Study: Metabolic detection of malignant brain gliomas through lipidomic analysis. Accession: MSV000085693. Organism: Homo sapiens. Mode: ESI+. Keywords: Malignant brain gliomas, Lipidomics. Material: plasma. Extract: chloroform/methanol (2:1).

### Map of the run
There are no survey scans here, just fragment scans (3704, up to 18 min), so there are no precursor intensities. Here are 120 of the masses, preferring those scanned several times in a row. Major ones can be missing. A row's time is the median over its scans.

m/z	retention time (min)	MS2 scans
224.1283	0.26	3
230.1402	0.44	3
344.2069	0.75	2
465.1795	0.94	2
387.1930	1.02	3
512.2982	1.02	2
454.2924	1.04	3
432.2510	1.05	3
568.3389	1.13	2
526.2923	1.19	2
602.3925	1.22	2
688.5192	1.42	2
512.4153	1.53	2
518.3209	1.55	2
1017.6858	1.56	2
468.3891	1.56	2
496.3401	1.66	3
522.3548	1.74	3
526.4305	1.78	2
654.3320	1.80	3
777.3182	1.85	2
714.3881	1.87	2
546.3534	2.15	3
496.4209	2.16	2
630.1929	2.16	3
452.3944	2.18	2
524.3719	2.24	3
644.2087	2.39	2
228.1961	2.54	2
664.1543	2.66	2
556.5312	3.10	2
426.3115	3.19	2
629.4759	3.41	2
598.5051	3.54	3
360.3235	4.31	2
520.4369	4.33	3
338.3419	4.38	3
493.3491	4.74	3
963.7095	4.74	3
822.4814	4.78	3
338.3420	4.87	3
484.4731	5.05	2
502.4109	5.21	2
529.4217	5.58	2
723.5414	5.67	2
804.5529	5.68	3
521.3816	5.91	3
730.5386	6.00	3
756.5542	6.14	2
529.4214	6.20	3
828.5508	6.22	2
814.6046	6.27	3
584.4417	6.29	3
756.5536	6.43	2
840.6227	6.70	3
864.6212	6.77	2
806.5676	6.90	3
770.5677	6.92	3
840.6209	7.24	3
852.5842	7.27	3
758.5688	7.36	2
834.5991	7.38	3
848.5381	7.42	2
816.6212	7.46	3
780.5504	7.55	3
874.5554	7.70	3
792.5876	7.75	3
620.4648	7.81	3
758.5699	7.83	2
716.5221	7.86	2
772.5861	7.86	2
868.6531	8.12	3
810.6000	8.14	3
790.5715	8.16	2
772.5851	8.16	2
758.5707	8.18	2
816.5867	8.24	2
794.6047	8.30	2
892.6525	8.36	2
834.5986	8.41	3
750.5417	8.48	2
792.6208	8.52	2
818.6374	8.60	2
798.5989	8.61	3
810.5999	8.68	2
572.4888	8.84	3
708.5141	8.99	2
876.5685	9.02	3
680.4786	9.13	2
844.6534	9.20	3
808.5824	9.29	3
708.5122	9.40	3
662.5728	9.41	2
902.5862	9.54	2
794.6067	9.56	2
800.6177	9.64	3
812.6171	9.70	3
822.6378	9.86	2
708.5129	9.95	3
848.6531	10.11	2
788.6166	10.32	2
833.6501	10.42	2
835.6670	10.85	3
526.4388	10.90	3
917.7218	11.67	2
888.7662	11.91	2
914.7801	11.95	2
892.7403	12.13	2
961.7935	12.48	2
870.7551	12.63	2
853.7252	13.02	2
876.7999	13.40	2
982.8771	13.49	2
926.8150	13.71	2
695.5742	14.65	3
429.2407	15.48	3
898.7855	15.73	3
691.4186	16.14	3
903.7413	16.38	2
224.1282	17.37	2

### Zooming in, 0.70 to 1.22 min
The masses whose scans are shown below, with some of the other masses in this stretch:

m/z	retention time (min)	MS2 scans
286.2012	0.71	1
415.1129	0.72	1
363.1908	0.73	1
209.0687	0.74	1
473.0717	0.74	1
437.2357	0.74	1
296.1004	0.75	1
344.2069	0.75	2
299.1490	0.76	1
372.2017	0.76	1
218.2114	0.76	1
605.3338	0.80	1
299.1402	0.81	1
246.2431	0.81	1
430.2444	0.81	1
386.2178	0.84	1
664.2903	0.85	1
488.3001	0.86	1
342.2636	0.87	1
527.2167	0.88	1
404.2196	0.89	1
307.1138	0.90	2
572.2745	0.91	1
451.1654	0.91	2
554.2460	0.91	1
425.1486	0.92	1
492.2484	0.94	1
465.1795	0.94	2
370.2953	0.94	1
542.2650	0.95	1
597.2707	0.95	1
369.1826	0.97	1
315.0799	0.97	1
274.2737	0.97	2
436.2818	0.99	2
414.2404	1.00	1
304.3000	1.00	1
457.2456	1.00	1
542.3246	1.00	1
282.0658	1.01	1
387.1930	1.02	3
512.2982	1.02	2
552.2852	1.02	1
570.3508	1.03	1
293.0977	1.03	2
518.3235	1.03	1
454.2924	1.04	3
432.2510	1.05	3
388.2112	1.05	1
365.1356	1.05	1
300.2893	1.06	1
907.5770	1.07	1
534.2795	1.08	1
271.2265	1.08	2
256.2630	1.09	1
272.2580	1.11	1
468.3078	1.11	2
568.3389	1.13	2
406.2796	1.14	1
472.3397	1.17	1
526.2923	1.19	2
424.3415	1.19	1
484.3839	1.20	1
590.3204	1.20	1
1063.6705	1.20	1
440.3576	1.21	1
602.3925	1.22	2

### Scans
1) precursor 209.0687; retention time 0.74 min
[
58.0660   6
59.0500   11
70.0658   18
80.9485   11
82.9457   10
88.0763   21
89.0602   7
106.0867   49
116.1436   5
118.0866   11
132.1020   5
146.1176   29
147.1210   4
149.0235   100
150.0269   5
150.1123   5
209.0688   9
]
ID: By mass alone: 118.0866 C5H12NO2+, 106.0867 C4H12NO2+, 88.0763 C4H10NO+, 70.0658 C4H8N+, 59.0500 C3H7O+. Commonly read as 70.0658 (proline immonium), though other structures fit.

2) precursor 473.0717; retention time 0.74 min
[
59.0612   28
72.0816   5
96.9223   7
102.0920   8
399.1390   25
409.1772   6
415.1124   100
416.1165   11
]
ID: By mass alone: 102.0920 C5H12NO+, 72.0816 C4H10N+, 59.0612 C2H7N2+.

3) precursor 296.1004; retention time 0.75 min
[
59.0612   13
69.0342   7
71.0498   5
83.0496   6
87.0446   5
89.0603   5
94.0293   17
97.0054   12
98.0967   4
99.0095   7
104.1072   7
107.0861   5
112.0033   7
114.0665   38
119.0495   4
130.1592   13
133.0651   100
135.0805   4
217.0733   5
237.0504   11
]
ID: By mass alone: 114.0665 C4H8N3O+, 104.1072 C5H14NO+, 94.0293 C5H4NO+, 69.0342 C4H5O+, 59.0612 C2H7N2+. Formula candidates: C9H19N3O6P+, score 0.10.

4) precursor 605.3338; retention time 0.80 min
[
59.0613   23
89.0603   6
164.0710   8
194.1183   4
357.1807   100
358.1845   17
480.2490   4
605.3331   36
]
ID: Assigned ions: 357.1807 C20H25N2O4+, 164.0710 C9H10NO2+, 59.0613 C2H7N2+. C34H45N4O6+; most likely C34H44N4O6 as [M+H]+. No structure assigned.

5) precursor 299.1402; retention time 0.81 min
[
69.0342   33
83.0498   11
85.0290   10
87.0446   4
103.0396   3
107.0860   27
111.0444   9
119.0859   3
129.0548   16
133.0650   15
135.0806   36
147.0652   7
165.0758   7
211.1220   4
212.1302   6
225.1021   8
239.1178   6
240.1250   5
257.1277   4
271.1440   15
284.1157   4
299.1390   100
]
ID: Formula candidates: C17H19N2O3+, score 0.75; C15H24O4P+, score 0.09. The first would be C17H18N2O3 as [M+H]+. Under C17H19N2O3+: fragment formulas: 135.0806 C9H11O+, 107.0860 C8H11+, 69.0342 C4H5O+.

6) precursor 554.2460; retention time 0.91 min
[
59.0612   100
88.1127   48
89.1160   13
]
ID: By mass alone: 88.1127 C5H14N+, 59.0612 C2H7N2+.

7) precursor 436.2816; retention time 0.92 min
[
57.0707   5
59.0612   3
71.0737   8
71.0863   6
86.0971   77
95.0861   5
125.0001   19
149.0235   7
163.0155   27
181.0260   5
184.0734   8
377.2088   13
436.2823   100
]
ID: Precursor loses C3H9N to 377.2088. A weak lead: LPC 13:0, C21H44NO7P, [M+H-H2O]+. Another ion of the same compound would help confirm this.

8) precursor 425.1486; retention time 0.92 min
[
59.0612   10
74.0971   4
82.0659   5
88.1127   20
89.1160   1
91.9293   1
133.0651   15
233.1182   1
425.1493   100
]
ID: By mass alone: 88.1127 C5H14N+, 82.0659 C5H8N+, 74.0971 C4H12N+, 59.0612 C2H7N2+. Formula candidates: C18H25N4O6S+, score 0.19.

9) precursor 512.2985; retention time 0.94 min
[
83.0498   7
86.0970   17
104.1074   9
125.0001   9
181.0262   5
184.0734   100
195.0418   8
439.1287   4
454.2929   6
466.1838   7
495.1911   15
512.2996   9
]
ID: Peaks explained: 184.0734 C5H15NO4P+, 86.0970 C5H12N+. A weak lead: LPC 15:1;O2 or its isomer PC O-15:1;O2, C23H46NO9P, [M+H]+.

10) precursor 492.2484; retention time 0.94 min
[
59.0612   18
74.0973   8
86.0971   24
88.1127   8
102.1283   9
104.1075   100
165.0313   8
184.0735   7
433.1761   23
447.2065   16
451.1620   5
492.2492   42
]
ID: Precursor loses C3H9N to 433.1761. Fragments: 433.1761 C18H35KO7P+, 104.1075 C5H14NO+, 86.0971 C5H12N+. Likely the lipid LPC 13:0 (C21H44NO7P, [M+K]+).

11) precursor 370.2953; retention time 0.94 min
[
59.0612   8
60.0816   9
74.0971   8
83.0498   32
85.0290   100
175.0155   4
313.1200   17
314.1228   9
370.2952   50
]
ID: Assigned product ions: 85.0290 C4H5O2+, 83.0498 C5H7O+, 60.0816 C3H10N+. acylcarnitine; CAR 14:1; C21H39NO4; [M+H]+.

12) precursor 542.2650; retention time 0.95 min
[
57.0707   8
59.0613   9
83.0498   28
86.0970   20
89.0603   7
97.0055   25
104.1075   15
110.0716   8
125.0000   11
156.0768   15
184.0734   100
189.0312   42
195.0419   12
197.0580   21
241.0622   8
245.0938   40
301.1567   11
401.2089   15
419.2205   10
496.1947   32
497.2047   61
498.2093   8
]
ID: By mass alone: 156.0768 C6H10N3O2+, 104.1075 C5H14NO+, 86.0970 C5H12N+, 83.0498 C5H7O+, 59.0613 C2H7N2+. Commonly read as 104.1075 (choline), though other structures fit.

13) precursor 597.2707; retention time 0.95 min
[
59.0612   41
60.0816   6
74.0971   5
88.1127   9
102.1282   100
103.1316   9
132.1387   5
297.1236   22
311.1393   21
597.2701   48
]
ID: By mass alone: 132.1387 C7H18NO+, 102.1282 C6H16N+, 88.1127 C5H14N+, 60.0816 C3H10N+, 59.0612 C2H7N2+.

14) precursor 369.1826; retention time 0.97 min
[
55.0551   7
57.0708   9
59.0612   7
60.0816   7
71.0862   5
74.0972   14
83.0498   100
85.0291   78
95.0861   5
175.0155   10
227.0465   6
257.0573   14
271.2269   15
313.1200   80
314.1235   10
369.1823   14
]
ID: Precursor loses C4H8 to 313.1200. By mass alone: 85.0291 C4H5O2+, 83.0498 C5H7O+, 74.0972 C4H12N+, 60.0816 C3H10N+, 57.0708 C4H9+. Commonly read as 85.0291 (the acylcarnitine marker), though other structures fit. Formula candidates: C21H25N2O4+, score 0.12.

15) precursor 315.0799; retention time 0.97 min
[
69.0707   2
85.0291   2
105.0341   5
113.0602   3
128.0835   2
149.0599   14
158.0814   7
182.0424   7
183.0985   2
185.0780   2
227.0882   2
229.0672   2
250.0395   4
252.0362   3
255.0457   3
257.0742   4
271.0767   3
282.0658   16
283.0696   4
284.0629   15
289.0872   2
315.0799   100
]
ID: Composition C10H16N2NaO8+; not identified further. Likely class: Carboxylic acids and derivatives. Another ion of the same compound would help confirm this.

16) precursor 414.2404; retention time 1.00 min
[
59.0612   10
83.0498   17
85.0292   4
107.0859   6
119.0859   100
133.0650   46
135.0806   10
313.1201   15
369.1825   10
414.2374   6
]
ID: By mass alone: 119.0859 C9H11+, 107.0859 C8H11+, 83.0498 C5H7O+, 59.0612 C2H7N2+.

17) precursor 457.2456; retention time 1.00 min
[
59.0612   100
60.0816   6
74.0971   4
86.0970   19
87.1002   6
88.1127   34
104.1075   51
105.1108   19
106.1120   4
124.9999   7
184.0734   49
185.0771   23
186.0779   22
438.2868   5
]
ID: By mass alone: 104.1075 C5H14NO+, 88.1127 C5H14N+, 86.0970 C5H12N+, 60.0816 C3H10N+, 59.0612 C2H7N2+. Commonly read as 104.1075 (choline), though other structures fit.

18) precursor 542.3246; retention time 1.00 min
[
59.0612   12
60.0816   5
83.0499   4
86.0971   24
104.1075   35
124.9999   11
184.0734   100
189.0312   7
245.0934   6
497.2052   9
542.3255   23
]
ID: [M+H]+ of LPC 20:5, C28H48NO7P (rule-based lipid annotation).

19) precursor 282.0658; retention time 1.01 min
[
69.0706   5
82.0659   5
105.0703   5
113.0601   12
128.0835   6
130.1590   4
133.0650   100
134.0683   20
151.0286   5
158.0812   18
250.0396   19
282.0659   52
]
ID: Precursor loses CH4O to 250.0396. By mass alone: 69.0706 C5H9+.

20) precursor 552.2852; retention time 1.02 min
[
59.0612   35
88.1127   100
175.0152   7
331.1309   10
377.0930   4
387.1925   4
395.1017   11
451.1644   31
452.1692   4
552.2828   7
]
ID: By mass alone: 88.1127 C5H14N+, 59.0612 C2H7N2+.

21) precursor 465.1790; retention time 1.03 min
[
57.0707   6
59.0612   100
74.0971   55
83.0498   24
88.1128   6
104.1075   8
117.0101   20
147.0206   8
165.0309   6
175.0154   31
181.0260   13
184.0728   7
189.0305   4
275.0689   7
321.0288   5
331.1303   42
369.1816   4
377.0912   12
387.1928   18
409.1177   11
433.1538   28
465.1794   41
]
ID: Precursor loses CH4O to 433.1538, C4H8 to 409.1177. By mass alone: 104.1075 C5H14NO+, 83.0498 C5H7O+, 74.0971 C4H12N+, 59.0612 C2H7N2+, 57.0707 C4H9+.

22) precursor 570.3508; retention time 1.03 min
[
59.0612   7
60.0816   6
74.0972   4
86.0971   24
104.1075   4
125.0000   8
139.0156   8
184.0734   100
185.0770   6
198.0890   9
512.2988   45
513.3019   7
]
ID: By mass alone: 86.0971 C5H12N+, 60.0816 C3H10N+, 59.0612 C2H7N2+.

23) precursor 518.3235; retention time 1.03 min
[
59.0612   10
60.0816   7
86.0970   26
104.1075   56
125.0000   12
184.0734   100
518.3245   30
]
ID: Fragment formulas: 184.0734 C5H15NO4P+, 104.1075 C5H14NO+. Fragments are those of a lysophosphatidylcholine. Mass fits LPC 18:3, C26H48NO7P, as [M+H]+.

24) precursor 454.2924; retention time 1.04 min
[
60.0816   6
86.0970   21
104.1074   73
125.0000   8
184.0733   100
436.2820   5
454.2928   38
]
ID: Elutes with scan 7, and together they fit one molecule, C21H44NO7P, as [M+H-H2O]+ there and [M+H]+ here. Fragment formulas: 184.0733 C5H15NO4P+, 104.1074 C5H14NO+. lysophosphatidylcholine; LPC 13:0; C21H44NO7P; [M+H]+.

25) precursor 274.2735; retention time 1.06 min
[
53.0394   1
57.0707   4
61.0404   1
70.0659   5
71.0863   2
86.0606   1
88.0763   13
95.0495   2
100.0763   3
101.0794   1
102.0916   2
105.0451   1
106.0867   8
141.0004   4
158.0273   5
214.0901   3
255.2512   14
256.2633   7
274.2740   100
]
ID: Precursor loses H2O to 256.2633. Peaks explained: 106.0867 C4H12NO2+, 88.0763 C4H10NO+. Composition C16H36NO2+; not identified further.

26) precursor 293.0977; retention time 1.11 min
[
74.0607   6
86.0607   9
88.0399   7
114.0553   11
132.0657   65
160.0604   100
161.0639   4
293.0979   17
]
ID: Assigned product ions: 160.0604 C6H10NO4+, 132.0657 C5H10NO3+. [M+H]+ of EDTA (C10H16N2O8); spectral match. O=C(O)CN(CCN(CC(=O)O)CC(=O)O)CC(=O)O

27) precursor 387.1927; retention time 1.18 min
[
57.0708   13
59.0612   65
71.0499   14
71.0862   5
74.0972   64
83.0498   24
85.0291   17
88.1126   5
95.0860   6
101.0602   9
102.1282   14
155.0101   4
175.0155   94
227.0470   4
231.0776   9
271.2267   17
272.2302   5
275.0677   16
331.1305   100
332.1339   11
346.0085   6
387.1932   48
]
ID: Precursor loses C4H8 to 331.1305. Assigned ions: 331.1305 C17H19N2O5+, 74.0972 C4H12N+, 59.0612 C2H7N2+. C21H27N2O5+; most likely C21H26N2O5 as [M+H]+. No structure assigned.

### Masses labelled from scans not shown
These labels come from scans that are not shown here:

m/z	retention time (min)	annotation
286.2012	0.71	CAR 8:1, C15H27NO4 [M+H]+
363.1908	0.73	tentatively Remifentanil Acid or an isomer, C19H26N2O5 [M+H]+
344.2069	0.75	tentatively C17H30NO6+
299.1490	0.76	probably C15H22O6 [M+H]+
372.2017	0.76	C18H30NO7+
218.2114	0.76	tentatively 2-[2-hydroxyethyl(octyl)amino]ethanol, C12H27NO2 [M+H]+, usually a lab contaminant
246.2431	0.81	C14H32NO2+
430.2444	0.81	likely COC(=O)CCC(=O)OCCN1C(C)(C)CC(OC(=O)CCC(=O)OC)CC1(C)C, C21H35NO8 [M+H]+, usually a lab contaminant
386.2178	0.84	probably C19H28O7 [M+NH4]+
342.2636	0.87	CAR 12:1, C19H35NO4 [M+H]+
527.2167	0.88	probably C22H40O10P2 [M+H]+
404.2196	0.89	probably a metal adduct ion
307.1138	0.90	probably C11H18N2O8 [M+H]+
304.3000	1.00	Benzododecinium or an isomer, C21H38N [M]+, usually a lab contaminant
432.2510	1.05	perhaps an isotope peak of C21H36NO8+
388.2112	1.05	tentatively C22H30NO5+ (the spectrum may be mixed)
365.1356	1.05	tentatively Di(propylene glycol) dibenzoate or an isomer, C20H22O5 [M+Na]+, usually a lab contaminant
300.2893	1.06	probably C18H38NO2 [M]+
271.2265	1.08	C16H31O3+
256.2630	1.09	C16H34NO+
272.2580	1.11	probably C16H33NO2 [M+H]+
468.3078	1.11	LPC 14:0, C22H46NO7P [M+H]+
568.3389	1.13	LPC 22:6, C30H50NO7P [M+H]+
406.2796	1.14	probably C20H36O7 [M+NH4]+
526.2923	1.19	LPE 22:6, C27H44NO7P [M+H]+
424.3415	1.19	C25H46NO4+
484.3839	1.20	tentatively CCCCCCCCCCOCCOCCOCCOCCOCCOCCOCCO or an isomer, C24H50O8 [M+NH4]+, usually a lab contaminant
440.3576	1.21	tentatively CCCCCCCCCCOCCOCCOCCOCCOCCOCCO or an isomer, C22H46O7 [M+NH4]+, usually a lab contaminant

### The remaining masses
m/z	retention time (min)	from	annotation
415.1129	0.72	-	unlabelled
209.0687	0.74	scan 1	unlabelled
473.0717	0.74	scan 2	unlabelled
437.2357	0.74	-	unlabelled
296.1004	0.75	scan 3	unlabelled
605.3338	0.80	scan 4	probably C34H44N4O6 [M+H]+
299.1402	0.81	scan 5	unlabelled
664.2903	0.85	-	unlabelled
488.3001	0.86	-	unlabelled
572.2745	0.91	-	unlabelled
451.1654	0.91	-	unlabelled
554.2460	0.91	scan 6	unlabelled
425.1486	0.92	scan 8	unlabelled
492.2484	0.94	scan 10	likely LPC 13:0, C21H44NO7P [M+K]+, often an added standard
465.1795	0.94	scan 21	unlabelled
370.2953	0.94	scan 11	CAR 14:1, C21H39NO4 [M+H]+
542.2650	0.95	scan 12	unlabelled
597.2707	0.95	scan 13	unlabelled
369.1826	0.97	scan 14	unlabelled
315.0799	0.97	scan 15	probably C10H16N2NaO8+
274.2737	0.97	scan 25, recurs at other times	C16H36NO2+ (perhaps background, or a peak's tail)
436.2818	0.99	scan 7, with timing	probably [M+H-H2O]+ of the molecule that gives 454.2924 (LPC 13:0)
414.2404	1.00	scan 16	unlabelled
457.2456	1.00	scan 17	unlabelled
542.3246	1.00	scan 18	LPC 20:5, C28H48NO7P [M+H]+
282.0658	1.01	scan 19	unlabelled
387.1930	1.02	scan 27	probably C21H26N2O5 [M+H]+
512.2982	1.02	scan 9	tentatively LPC 15:1;O2 or its isomer PC O-15:1;O2, C23H46NO9P [M+H]+
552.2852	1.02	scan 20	unlabelled
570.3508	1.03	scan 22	unlabelled
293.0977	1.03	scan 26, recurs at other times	putatively EDTA, C10H16N2O8 [M+H]+, usually a lab contaminant (perhaps background, or a peak's tail)
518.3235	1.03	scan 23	LPC 18:3, C26H48NO7P [M+H]+
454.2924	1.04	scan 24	LPC 13:0, C21H44NO7P [M+H]+
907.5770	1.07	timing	probably [2M+H]+ of the molecule that gives 454.2924 (LPC 13:0)
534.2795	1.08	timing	probably [M+Na]+ of the molecule that gives 512.2982 (tentatively LPC 15:1;O2 or its isomer PC O-15:1;O2)
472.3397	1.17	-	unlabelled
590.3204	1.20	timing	probably [M+Na]+ of the molecule that gives 568.3389 (LPC 22:6)
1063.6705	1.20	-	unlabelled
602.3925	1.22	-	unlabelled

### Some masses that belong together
- At 1.02 min, 2 masses probably come from one molecule, tentatively LPC 15:1;O2 or its isomer PC O-15:1;O2 (C23H46NO9P): 512.2982 [M+H]+ and 534.2795 [M+Na]+.
- At 1.04 min, 3 masses probably come from one molecule, LPC 13:0 (C21H44NO7P): 454.2924 [M+H]+, 436.2818 [M+H-H2O]+ and 907.5770 [2M+H]+.
- At 1.13 min, 2 masses probably come from one molecule, LPC 22:6 (C30H50NO7P): 568.3389 [M+H]+ and 590.3204 [M+Na]+.